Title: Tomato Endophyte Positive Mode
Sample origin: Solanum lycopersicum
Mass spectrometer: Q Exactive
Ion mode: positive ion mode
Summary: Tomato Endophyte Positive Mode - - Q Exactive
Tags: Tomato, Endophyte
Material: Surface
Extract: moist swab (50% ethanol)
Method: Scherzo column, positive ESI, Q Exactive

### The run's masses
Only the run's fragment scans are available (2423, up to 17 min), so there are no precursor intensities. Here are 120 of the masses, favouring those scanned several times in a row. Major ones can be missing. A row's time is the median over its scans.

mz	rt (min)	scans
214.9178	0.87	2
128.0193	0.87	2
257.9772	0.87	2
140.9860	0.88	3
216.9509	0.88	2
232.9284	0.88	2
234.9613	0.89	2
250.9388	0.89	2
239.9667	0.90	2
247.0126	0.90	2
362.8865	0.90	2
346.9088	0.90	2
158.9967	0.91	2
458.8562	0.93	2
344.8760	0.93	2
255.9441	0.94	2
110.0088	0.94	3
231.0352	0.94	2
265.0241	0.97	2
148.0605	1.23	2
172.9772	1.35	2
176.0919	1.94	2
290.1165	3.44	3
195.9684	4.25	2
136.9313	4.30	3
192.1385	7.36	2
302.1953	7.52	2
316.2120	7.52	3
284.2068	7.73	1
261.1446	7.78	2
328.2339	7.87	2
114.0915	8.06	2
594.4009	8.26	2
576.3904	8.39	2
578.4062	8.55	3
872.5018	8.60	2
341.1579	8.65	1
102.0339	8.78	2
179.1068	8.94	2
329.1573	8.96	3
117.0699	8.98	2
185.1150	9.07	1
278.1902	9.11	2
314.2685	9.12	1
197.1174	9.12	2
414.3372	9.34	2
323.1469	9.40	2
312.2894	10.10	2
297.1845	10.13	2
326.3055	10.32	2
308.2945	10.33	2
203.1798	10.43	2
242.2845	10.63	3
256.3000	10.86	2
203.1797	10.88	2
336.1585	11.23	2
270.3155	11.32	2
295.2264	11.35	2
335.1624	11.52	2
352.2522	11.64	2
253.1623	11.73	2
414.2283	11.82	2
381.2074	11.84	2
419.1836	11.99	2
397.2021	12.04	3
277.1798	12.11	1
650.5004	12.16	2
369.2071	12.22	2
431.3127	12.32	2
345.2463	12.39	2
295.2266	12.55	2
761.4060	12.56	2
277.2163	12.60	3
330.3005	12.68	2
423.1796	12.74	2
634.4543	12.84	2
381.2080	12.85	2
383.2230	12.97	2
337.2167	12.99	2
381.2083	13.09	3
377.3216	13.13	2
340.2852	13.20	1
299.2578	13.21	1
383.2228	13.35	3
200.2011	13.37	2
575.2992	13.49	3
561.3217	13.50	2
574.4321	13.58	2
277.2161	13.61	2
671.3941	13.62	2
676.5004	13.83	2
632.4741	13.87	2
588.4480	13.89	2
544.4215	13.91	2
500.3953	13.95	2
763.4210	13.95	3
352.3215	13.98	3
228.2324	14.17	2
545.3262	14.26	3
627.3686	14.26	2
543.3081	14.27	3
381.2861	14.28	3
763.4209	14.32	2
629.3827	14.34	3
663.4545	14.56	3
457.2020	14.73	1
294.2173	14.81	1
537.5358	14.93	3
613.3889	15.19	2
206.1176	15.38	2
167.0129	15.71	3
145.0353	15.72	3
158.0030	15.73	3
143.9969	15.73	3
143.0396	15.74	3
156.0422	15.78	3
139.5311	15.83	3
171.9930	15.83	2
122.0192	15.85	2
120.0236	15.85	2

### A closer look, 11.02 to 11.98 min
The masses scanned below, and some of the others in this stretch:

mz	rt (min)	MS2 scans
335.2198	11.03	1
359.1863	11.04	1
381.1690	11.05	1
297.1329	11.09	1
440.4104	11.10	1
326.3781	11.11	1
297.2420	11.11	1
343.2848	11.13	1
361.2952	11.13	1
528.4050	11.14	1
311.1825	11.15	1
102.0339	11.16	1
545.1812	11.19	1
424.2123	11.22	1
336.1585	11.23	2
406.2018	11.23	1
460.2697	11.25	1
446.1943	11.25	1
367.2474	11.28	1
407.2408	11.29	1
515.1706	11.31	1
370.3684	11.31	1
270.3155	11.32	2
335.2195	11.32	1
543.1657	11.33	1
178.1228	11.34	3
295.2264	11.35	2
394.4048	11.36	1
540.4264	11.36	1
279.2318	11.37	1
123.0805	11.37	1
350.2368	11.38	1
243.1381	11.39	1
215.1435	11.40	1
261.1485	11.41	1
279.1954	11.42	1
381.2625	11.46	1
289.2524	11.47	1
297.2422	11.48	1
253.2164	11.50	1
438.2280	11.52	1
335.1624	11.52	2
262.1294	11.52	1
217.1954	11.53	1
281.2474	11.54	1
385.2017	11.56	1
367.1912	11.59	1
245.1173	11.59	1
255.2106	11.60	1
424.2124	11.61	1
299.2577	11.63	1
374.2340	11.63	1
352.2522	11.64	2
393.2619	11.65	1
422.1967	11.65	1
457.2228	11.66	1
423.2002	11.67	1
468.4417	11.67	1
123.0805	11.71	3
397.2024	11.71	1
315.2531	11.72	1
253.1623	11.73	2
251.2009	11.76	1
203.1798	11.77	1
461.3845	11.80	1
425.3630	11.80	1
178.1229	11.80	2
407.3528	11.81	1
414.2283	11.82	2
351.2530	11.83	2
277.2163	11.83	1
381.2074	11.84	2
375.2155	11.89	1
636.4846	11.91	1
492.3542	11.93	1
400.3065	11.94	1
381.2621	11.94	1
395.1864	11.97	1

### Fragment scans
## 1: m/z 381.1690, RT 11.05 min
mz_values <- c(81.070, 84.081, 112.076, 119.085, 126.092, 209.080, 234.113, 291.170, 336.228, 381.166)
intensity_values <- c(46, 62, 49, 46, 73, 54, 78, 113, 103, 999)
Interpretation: By mass alone: 126.092 C7H12NO+, 119.085 C9H11+, 84.081 C5H10N+, 81.070 C6H9+.

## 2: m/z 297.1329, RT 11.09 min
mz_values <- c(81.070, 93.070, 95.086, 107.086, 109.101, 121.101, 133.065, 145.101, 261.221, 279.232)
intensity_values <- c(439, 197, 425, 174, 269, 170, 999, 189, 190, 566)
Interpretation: C15H21O6+; most likely C15H20O6 as [M+H]+. No structure assigned.
Fragment ions:
m/z 145.101 C11H13+
m/z 133.065 C9H9O+
m/z 121.101 C9H13+
m/z 109.101 C8H13+
m/z 107.086 C8H11+
m/z 95.086 C7H11+
m/z 93.070 C7H9+
m/z 81.070 C6H9+

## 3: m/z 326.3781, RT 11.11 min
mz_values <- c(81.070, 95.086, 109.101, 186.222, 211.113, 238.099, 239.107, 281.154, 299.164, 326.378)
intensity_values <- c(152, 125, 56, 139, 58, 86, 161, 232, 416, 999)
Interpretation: Tentative composition C22H48N+. A better scan would help confirm this.

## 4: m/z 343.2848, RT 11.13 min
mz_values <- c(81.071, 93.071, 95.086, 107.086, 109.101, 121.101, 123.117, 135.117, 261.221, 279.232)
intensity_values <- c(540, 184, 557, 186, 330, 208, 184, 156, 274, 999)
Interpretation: C20H39O4+; most likely C20H38O4 as [M+H]+. No structure assigned. Class: Fatty Acyls.
Fragment ions:
m/z 279.232 C18H31O2+
m/z 261.221 C18H29O+
m/z 135.117 C10H15+
m/z 123.117 C9H15+
m/z 121.101 C9H13+
m/z 109.101 C8H13+
m/z 107.086 C8H11+
m/z 95.086 C7H11+

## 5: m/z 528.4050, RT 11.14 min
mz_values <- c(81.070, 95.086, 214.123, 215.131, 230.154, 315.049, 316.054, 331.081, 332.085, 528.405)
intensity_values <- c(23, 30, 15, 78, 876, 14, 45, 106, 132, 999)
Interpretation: Tentative composition C33H54NO4+.
Fragment ions:
m/z 528.405 C33H54NO4+ precursor
m/z 230.154 C15H20NO+

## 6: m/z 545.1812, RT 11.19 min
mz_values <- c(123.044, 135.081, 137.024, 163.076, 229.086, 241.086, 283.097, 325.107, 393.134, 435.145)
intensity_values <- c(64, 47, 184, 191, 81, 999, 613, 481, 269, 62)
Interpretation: Tentative composition C31H29O9+.
Fragment ions:
m/z 435.145 C25H23O7+
m/z 393.134 C23H21O6+
m/z 325.107 C19H17O5+
m/z 283.097 C17H15O4+
m/z 241.086 C15H13O3+
m/z 229.086 C14H13O3+
m/z 163.076 C10H11O2+
m/z 137.024 C7H5O3+
m/z 135.081 C9H11O+
m/z 123.044 C7H7O2+

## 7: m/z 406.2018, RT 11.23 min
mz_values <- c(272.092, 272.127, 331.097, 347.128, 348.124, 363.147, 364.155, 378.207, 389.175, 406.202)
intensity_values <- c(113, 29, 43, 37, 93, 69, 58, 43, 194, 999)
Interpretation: Ranked ion formulas (unconfirmed): C25H28NO4+, score 0.87; C17H32N3O6S+, score 0.12. If C25H28NO4+: assigned product ions: 389.175 C25H25O4+, 378.207 C24H28NO3+, 364.155 C22H22NO4+, 348.124 C21H18NO4+, 347.128 C22H19O4+, 272.092 C15H14NO4+. Mass differences fit NH3 to 389.175, CO to 378.207, C3H6 to 364.155, C3H9N to 347.128.

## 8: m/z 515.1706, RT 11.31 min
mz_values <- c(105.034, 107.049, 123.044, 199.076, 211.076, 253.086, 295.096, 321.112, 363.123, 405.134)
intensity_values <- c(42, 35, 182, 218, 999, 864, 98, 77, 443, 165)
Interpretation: Tentative composition C30H27O8+.
Fragment ions:
m/z 405.134 C24H21O6+
m/z 363.123 C22H19O5+
m/z 321.112 C20H17O4+
m/z 295.096 C18H15O4+
m/z 253.086 C16H13O3+
m/z 211.076 C14H11O2+
m/z 199.076 C13H11O2+
m/z 123.044 C7H7O2+
m/z 105.034 C7H5O+
Possible structures for C30H26O8 [M+H]+ (probability):
littorachalcone, O=C(CCc1ccc(Oc2ccc(CCC(=O)c3ccc(O)cc3O)cc2O)cc1)c1ccc(O)cc1O 8%
CC#CC1(OC(=O)c2ccccc2)C(COC(=O)c2ccccc2)OC(C)(O)C1OC(=O)c1ccccc1 6%
Oc1ccc(C2Oc3cc(O)ccc3CC2Oc2cc(O)cc(C3Oc4cccc(O)c4CC3O)c2)cc1 5%
not listed 81%

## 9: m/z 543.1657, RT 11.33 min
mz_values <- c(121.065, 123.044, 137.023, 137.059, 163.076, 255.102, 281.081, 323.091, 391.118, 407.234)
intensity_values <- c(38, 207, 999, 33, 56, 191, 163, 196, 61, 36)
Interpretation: Ranked ion formulas (unconfirmed): C31H27O9+, score 0.67. The first would be C31H26O9 as [M+H]+. If C31H27O9+: assigned product ions: 391.118 C23H19O6+, 323.091 C19H15O5+, 281.081 C17H13O4+, 255.102 C16H15O3+, 163.076 C10H11O2+, 137.023 C7H5O3+, 123.044 C7H7O2+.

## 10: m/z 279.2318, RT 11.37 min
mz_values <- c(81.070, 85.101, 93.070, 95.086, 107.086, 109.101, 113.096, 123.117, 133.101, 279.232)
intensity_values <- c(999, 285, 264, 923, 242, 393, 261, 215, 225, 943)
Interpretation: The ion is C18H31O2+.
Fragment ions:
m/z 279.232 C18H31O2+ precursor
m/z 133.101 C10H13+
m/z 123.117 C9H15+
m/z 113.096 C7H13O+
m/z 109.101 C8H13+
m/z 107.086 C8H11+
m/z 95.086 C7H11+
m/z 93.070 C7H9+
m/z 85.101 C6H13+
m/z 81.070 C6H9+

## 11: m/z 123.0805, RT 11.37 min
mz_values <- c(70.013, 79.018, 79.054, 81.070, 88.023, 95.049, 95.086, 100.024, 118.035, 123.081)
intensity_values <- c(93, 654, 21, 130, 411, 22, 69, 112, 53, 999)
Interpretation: C8H11O+; most likely C8H10O as [M+H]+. No structure assigned.
Fragment ions:
m/z 123.081 C8H11O+ precursor
m/z 95.086 C7H11+
m/z 81.070 C6H9+
m/z 79.018 C5H3O+
Possible structures for C8H10O [M+H]+ (probability):
4-Ethylphenol, CCc1ccc(O)cc1 13%
1-Phenylethanol, CC(O)c1ccccc1 5%
2-Methylbenzyl alcohol, Cc1ccccc1CO 4%
2,6-Xylenol, Cc1cccc(C)c1O 3%
not listed 75%

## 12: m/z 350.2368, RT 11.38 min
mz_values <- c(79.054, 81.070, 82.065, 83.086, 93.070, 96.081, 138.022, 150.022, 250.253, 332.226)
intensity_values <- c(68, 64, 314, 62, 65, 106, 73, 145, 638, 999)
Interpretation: C17H36NO4S+; most likely C17H35NO4S as [M+H]+. No structure assigned.
Fragment ions:
m/z 332.226 C17H34NO3S+
m/z 250.253 C17H32N+
m/z 150.022 C4H8NO3S+
m/z 138.022 C3H8NO3S+
m/z 96.081 C6H10N+
m/z 93.070 C7H9+
m/z 83.086 C6H11+
m/z 82.065 C5H8N+
m/z 81.070 C6H9+
m/z 79.054 C6H7+

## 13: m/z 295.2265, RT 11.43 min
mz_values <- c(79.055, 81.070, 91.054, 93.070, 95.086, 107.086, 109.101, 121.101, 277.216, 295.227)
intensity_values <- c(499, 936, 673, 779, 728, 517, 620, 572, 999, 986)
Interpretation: The ion is C18H31O3+.
Fragment ions:
m/z 295.227 C18H31O3+ precursor
m/z 277.216 C18H29O2+
m/z 121.101 C9H13+
m/z 109.101 C8H13+
m/z 107.086 C8H11+
m/z 95.086 C7H11+
m/z 93.070 C7H9+
m/z 91.054 C7H7+
m/z 81.070 C6H9+
m/z 79.055 C6H7+

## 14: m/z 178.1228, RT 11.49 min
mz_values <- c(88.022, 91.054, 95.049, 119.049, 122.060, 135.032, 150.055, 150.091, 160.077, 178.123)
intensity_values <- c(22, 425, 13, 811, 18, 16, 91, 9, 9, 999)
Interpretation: The ion is C11H16NO+. May be an in-source fragment.
Fragment ions:
m/z 178.123 C11H16NO+ precursor
m/z 119.049 C8H7O+
m/z 91.054 C7H7+

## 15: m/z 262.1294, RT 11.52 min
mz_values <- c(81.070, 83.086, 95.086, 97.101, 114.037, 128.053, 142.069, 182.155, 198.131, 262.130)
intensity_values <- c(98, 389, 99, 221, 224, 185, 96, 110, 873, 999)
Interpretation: Likely Camelinin, C[S+]([O-])CCCCCCCCCCN=C=S or a close isomer (C12H23NOS2, [M+H]+).
Fragment ions:
m/z 262.130 C12H24NOS2+ precursor
m/z 198.131 C11H20NS+
m/z 182.155 C11H20NO+
m/z 142.069 C7H12NS+
m/z 128.053 C6H10NS+
m/z 114.037 C5H8NS+
m/z 97.101 C7H13+
m/z 95.086 C7H11+
m/z 83.086 C6H11+
m/z 81.070 C6H9+

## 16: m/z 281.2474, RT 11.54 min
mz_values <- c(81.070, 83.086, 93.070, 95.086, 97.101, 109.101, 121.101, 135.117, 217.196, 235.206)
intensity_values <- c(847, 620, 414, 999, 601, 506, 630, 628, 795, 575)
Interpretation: Tentatively the lipid FA 16:2 ethyl ester (C18H32O2, [M+H]+).
Fragment ions:
m/z 235.206 C16H27O+
m/z 217.196 C16H25+
m/z 135.117 C10H15+
m/z 121.101 C9H13+
m/z 109.101 C8H13+
m/z 97.101 C7H13+
m/z 95.086 C7H11+
m/z 93.070 C7H9+
m/z 83.086 C6H11+
m/z 81.070 C6H9+

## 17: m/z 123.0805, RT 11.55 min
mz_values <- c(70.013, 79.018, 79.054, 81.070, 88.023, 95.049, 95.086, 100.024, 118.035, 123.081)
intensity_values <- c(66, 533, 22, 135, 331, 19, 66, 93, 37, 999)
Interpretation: The ion is C8H11O+. May be an in-source fragment.
Fragment ions:
m/z 123.081 C8H11O+ precursor
m/z 95.086 C7H11+
m/z 81.070 C6H9+
m/z 79.054 C6H7+
m/z 79.018 C5H3O+

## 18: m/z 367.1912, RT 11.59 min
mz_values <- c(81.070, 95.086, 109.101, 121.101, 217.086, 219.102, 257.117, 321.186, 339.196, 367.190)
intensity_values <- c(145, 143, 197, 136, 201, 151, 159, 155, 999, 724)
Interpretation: Tentative composition C23H27O4+. Another ion of the same compound would help confirm this.
Fragment ions:
m/z 367.190 C23H27O4+ precursor
m/z 339.196 C22H27O3+
m/z 321.186 C22H25O2+
m/z 257.117 C16H17O3+
m/z 219.102 C13H15O3+
m/z 217.086 C13H13O3+
m/z 121.101 C9H13+
m/z 109.101 C8H13+
m/z 95.086 C7H11+
m/z 81.070 C6H9+

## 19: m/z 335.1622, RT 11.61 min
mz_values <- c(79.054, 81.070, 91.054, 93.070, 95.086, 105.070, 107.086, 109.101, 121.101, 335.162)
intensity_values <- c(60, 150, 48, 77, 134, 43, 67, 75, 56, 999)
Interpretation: Ranked ion formulas (unconfirmed): C20H24NaO3+, score 0.09. By mass alone: 121.101 C9H13+, 109.101 C8H13+, 107.086 C8H11+, 105.070 C8H9+, 95.086 C7H11+, 93.070 C7H9+, 91.054 C7H7+, 81.070 C6H9+, 79.054 C6H7+.

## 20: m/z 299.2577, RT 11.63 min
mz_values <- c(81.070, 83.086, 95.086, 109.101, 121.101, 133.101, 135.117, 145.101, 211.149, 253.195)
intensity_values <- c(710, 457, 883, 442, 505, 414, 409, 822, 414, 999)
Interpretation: The ion is C18H35O3+. A better scan would help confirm this.
Fragment ions:
m/z 145.101 C11H13+
m/z 135.117 C10H15+
m/z 133.101 C10H13+
m/z 121.101 C9H13+
m/z 109.101 C8H13+
m/z 95.086 C7H11+
m/z 83.086 C6H11+
m/z 81.070 C6H9+

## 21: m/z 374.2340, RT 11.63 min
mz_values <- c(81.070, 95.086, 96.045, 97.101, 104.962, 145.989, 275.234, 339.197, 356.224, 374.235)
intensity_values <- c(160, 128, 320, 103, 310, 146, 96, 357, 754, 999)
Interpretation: Tentative composition C17H37NNaO4S+.
Fragment ions:
m/z 374.235 C17H37NNaO4S+ precursor
m/z 356.224 C17H35NNaO3S+
m/z 145.989 C2H5NNaO3S+
m/z 104.962 H2NaO3S+
m/z 97.101 C7H13+
m/z 96.045 C5H6NO+
m/z 95.086 C7H11+
m/z 81.070 C6H9+

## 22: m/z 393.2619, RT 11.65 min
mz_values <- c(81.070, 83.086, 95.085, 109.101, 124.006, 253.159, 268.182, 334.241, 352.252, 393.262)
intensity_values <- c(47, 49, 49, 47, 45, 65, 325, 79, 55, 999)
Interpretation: By mass alone: 109.101 C8H13+, 95.085 C7H11+, 83.086 C6H11+, 81.070 C6H9+.

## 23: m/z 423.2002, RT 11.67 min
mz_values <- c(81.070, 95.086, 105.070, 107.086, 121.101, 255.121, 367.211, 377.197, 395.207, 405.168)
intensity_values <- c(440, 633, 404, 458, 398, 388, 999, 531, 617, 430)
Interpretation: Tentative composition C25H28NO5+. The selected precursor is its M+1 isotope peak.

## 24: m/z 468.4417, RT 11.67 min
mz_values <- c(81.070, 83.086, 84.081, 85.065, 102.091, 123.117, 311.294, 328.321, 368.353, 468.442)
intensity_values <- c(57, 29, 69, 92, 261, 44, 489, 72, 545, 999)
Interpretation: Likely CCCCCCCCCCCCCCCCCC(=O)OCCN1C(C)(C)CC(O)CC1(C)C or a close isomer (C29H57NO3, [M+H]+).
Fragment ions:
m/z 468.442 C29H58NO3+ precursor
m/z 368.353 C23H46NO2+
m/z 328.321 C20H42NO2+
m/z 311.294 C20H39O2+
m/z 123.117 C9H15+
m/z 102.091 C5H12NO+
m/z 85.065 C5H9O+
m/z 84.081 C5H10N+
m/z 83.086 C6H11+
m/z 81.070 C6H9+

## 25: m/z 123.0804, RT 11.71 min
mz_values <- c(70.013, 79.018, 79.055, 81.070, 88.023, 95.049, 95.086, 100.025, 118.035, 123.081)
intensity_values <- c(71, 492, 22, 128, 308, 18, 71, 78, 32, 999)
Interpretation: C8H11O+; most likely C8H10O as [M+H]+. No structure assigned.
Fragment ions:
m/z 123.081 C8H11O+ precursor
m/z 95.086 C7H11+
m/z 81.070 C6H9+
m/z 79.055 C6H7+
m/z 79.018 C5H3O+
Possible structures for C8H10O [M+H]+ (probability):
4-Ethylphenol, CCc1ccc(O)cc1 13%
1-Phenylethanol, CC(O)c1ccccc1 5%
2-Methylbenzyl alcohol, Cc1ccccc1CO 4%
2,6-Xylenol, Cc1cccc(C)c1O 3%
not listed 75%

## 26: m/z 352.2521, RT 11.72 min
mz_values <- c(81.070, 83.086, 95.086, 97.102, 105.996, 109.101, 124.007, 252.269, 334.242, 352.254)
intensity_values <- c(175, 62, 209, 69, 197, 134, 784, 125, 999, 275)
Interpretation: C17H38NO4S+; most likely C17H37NO4S as [M+H]+. No structure assigned. Class: Organic sulfonic acids and derivatives.
Fragment ions:
m/z 352.254 C17H38NO4S+ precursor
m/z 334.242 C17H36NO3S+
m/z 252.269 C17H34N+
m/z 124.007 C2H6NO3S+
m/z 109.101 C8H13+
m/z 105.996 C2H4NO2S+
m/z 97.102 C7H13+
m/z 95.086 C7H11+
m/z 83.086 C6H11+
m/z 81.070 C6H9+

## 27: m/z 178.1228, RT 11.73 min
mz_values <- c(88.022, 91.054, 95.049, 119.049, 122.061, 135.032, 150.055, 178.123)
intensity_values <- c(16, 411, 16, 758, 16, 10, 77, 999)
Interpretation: The ion is C11H16NO+.
Fragment ions:
m/z 178.123 C11H16NO+ precursor
m/z 119.049 C8H7O+
m/z 91.054 C7H7+
Possible structures for C11H16NO [M]+ (probability):
[(E)-2-(4-hydroxyphenyl)ethenyl]-trimethylazanium, C[N+](C)(C)C=Cc1ccc(O)cc1 12%
trimethyl(phenacyl)azanium, C[N+](C)(C)CC(=O)c1ccccc1 10%
trimethyl-(4-methylbenzoyl)azanium, Cc1ccc(C(=O)[N+](C)(C)C)cc1 6%
(2-formylphenyl)methyl-trimethylazanium, C[N+](C)(C)Cc1ccccc1C=O 5%
not listed 67%

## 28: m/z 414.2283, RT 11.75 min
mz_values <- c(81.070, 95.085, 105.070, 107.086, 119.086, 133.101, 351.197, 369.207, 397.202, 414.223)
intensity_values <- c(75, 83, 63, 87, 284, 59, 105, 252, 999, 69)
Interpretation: Tentative composition C24H32NO5+.
Fragment ions:
m/z 414.223 C24H32NO5+ precursor
m/z 397.202 C24H29O5+
m/z 369.207 C23H29O4+
m/z 351.197 C23H27O3+
m/z 133.101 C10H13+
m/z 119.086 C9H11+
m/z 107.086 C8H11+
m/z 105.070 C8H9+
m/z 95.085 C7H11+
m/z 81.070 C6H9+

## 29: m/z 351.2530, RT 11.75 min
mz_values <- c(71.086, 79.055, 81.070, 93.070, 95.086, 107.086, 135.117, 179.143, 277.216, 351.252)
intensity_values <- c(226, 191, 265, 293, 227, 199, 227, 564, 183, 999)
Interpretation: The ion is C21H35O4+.
Fragment ions:
m/z 351.252 C21H35O4+ precursor
m/z 277.216 C18H29O2+
m/z 179.143 C12H19O+
m/z 135.117 C10H15+
m/z 107.086 C8H11+
m/z 95.086 C7H11+
m/z 93.070 C7H9+
m/z 81.070 C6H9+
m/z 79.055 C6H7+
m/z 71.086 C5H11+

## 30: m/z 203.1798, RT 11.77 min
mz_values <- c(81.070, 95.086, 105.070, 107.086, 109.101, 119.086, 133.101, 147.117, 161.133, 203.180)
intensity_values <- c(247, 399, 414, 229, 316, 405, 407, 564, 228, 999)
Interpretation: The ion is C15H23+.
Fragment ions:
m/z 203.180 C15H23+ precursor
m/z 161.133 C12H17+
m/z 147.117 C11H15+
m/z 133.101 C10H13+
m/z 119.086 C9H11+
m/z 109.101 C8H13+
m/z 107.086 C8H11+
m/z 105.070 C8H9+
m/z 95.086 C7H11+
m/z 81.070 C6H9+

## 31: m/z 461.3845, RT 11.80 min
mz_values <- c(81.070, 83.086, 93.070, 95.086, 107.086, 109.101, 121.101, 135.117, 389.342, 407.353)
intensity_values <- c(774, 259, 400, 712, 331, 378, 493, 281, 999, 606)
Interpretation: C26H53O6+; most likely C26H52O6 as [M+H]+. No structure assigned.
Fragment ions:
m/z 407.353 C26H47O3+
m/z 389.342 C26H45O2+
m/z 135.117 C10H15+
m/z 121.101 C9H13+
m/z 109.101 C8H13+
m/z 107.086 C8H11+
m/z 95.086 C7H11+
m/z 93.070 C7H9+
m/z 83.086 C6H11+
m/z 81.070 C6H9+
Possible structures for C26H52O6 [M+H]+ (probability):
2,16,17,21-tetrahydroxyhexacosanoic acid, CCCCCC(O)CCCC(O)C(O)CCCCCCCCCCCCCC(O)C(=O)O 11%
[1,2,2,3,3-pentakis(hydroxymethyl)cycloicosyl]methanol, OCC1(CO)CCCCCCCCCCCCCCCCCC(CO)(CO)C1(CO)CO 3%
not listed 86%

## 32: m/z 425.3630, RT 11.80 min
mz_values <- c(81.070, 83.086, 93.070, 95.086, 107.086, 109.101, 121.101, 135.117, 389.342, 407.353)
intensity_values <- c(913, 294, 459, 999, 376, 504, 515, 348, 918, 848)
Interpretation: Comes out with scan 31, and together they fit one molecule, C26H52O6, as [M+H]+ there and [M+H-2H2O]+ here. That would make the ion C26H49O4+.
Fragment ions:
m/z 407.353 C26H47O3+
m/z 389.342 C26H45O2+
m/z 135.117 C10H15+
m/z 121.101 C9H13+
m/z 109.101 C8H13+
m/z 107.086 C8H11+
m/z 95.086 C7H11+
m/z 93.070 C7H9+
m/z 83.086 C6H11+
m/z 81.070 C6H9+

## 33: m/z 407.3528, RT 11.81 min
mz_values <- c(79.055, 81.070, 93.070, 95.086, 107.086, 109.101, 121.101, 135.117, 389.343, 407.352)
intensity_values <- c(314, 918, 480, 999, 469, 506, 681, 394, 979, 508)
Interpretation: The ion is C26H47O3+.
Fragment ions:
m/z 407.352 C26H47O3+ precursor
m/z 389.343 C26H45O2+
m/z 135.117 C10H15+
m/z 121.101 C9H13+
m/z 109.101 C8H13+
m/z 107.086 C8H11+
m/z 95.086 C7H11+
m/z 93.070 C7H9+
m/z 81.070 C6H9+
m/z 79.055 C6H7+

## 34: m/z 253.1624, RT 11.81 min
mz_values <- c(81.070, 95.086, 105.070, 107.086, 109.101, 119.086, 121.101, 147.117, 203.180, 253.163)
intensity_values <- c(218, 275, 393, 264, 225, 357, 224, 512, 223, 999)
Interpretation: Tentative composition C15H25OS+.
Fragment ions:
m/z 253.163 C15H25OS+ precursor
m/z 203.180 C15H23+
m/z 147.117 C11H15+
m/z 121.101 C9H13+
m/z 119.086 C9H11+
m/z 109.101 C8H13+
m/z 107.086 C8H11+
m/z 105.070 C8H9+
m/z 95.086 C7H11+
m/z 81.070 C6H9+

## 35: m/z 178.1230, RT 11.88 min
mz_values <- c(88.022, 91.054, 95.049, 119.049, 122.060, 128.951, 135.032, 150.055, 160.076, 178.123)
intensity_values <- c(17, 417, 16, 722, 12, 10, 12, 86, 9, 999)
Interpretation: The ion is C11H16NO+.
Fragment ions:
m/z 178.123 C11H16NO+ precursor
m/z 119.049 C8H7O+
m/z 91.054 C7H7+
Possible structures for C11H16NO [M]+ (probability):
[(E)-2-(4-hydroxyphenyl)ethenyl]-trimethylazanium, C[N+](C)(C)C=Cc1ccc(O)cc1 12%
trimethyl(phenacyl)azanium, C[N+](C)(C)CC(=O)c1ccccc1 10%
trimethyl-(4-methylbenzoyl)azanium, Cc1ccc(C(=O)[N+](C)(C)C)cc1 6%
(2-formylphenyl)methyl-trimethylazanium, C[N+](C)(C)Cc1ccccc1C=O 5%
not listed 67%

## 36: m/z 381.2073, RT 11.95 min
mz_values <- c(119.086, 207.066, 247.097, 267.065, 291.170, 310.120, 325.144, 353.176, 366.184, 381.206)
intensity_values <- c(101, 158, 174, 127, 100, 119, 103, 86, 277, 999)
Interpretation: Mass differences fit C2H4 to 353.176. By mass alone: 119.086 C9H11+.

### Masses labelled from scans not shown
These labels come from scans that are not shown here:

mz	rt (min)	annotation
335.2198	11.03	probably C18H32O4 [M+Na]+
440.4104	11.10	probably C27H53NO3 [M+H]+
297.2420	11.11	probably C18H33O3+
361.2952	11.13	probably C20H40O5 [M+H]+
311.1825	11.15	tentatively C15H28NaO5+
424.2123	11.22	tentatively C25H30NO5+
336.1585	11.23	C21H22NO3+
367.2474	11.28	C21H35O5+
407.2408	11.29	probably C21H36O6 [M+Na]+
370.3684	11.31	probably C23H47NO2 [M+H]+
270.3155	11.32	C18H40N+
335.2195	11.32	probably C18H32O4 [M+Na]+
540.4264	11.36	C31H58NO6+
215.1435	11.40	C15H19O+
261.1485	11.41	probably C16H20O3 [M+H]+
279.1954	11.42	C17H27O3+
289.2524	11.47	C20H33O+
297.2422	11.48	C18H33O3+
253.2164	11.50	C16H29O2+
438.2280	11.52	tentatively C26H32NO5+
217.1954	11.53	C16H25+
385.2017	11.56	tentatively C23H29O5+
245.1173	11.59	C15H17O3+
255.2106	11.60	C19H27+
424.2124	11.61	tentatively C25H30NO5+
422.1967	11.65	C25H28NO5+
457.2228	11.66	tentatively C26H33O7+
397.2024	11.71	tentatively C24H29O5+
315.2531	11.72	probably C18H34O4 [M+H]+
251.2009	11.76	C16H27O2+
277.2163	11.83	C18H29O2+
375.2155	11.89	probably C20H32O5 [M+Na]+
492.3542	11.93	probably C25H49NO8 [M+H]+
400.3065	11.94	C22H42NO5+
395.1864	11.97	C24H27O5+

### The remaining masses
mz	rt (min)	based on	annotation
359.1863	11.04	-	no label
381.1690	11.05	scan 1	no label
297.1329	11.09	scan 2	probably C15H20O6 [M+H]+
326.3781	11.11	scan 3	tentatively C22H48N+
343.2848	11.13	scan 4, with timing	probably [M+H-H2O]+ of the molecule that gives 361.2952 (C20H40O5)
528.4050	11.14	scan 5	tentatively C33H54NO4+
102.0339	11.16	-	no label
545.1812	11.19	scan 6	tentatively C31H29O9+
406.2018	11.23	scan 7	no label
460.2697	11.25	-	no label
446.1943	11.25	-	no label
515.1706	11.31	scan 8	tentatively C30H27O8+
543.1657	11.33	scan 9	no label
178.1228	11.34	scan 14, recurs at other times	C11H16NO+ (perhaps background, or a peak's tail)
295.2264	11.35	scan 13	C18H31O3+
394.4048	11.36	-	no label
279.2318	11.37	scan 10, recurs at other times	C18H31O2+ (perhaps background, or a peak's tail)
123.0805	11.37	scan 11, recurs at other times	probably C8H10O [M+H]+ (perhaps background, or a peak's tail)
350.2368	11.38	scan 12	probably C17H35NO4S [M+H]+
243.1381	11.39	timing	probably [M+H-H2O]+ of the molecule that gives 261.1485 (C16H20O3)
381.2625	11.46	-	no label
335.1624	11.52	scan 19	no label
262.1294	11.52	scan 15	likely Camelinin or an isomer, C12H23NOS2 [M+H]+
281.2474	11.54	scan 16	tentatively FA 16:2 ethyl ester, C18H32O2 [M+H]+
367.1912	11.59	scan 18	tentatively C23H27O4+
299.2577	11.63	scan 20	probably C18H35O3+
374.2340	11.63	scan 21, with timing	probably [M+Na]+ of the molecule that gives 352.2522 (C17H37NO4S)
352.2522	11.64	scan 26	probably C17H37NO4S [M+H]+
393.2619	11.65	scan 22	no label
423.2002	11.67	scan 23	perhaps an isotope peak of C25H28NO5+
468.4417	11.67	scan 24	likely CCCCCCCCCCCCCCCCCC(=O)OCCN1C(C)(C)CC(O)CC1(C)C or an isomer, C29H57NO3 [M+H]+, usually a lab contaminant
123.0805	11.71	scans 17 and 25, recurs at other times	probably C8H10O [M+H]+ (perhaps background, or a peak's tail)
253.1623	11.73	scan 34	tentatively C15H25OS+
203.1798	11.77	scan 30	C15H23+
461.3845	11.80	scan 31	probably C26H52O6 [M+H]+
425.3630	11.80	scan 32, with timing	probably [M+H-2H2O]+ of the molecule that gives 461.3845 (C26H52O6)
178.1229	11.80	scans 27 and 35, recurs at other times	C11H16NO+ (perhaps background, or a peak's tail)
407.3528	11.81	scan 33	C26H47O3+
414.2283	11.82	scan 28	tentatively C24H32NO5+
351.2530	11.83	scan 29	C21H35O4+
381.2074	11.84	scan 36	no label
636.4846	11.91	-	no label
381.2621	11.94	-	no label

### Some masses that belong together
- At 11.13 min, 2 masses probably come from one molecule, C20H40O5: 361.2952 [M+H]+ and 343.2848 [M+H-H2O]+.
- At 11.41 min, 2 masses probably come from one molecule, C16H20O3: 261.1485 [M+H]+ and 243.1381 [M+H-H2O]+.
- At 11.64 min, 2 masses probably come from one molecule, C17H37NO4S: 352.2522 [M+H]+ and 374.2340 [M+Na]+.
- At 11.80 min, 2 masses probably come from one molecule, C26H52O6: 461.3845 [M+H]+ and 425.3630 [M+H-2H2O]+.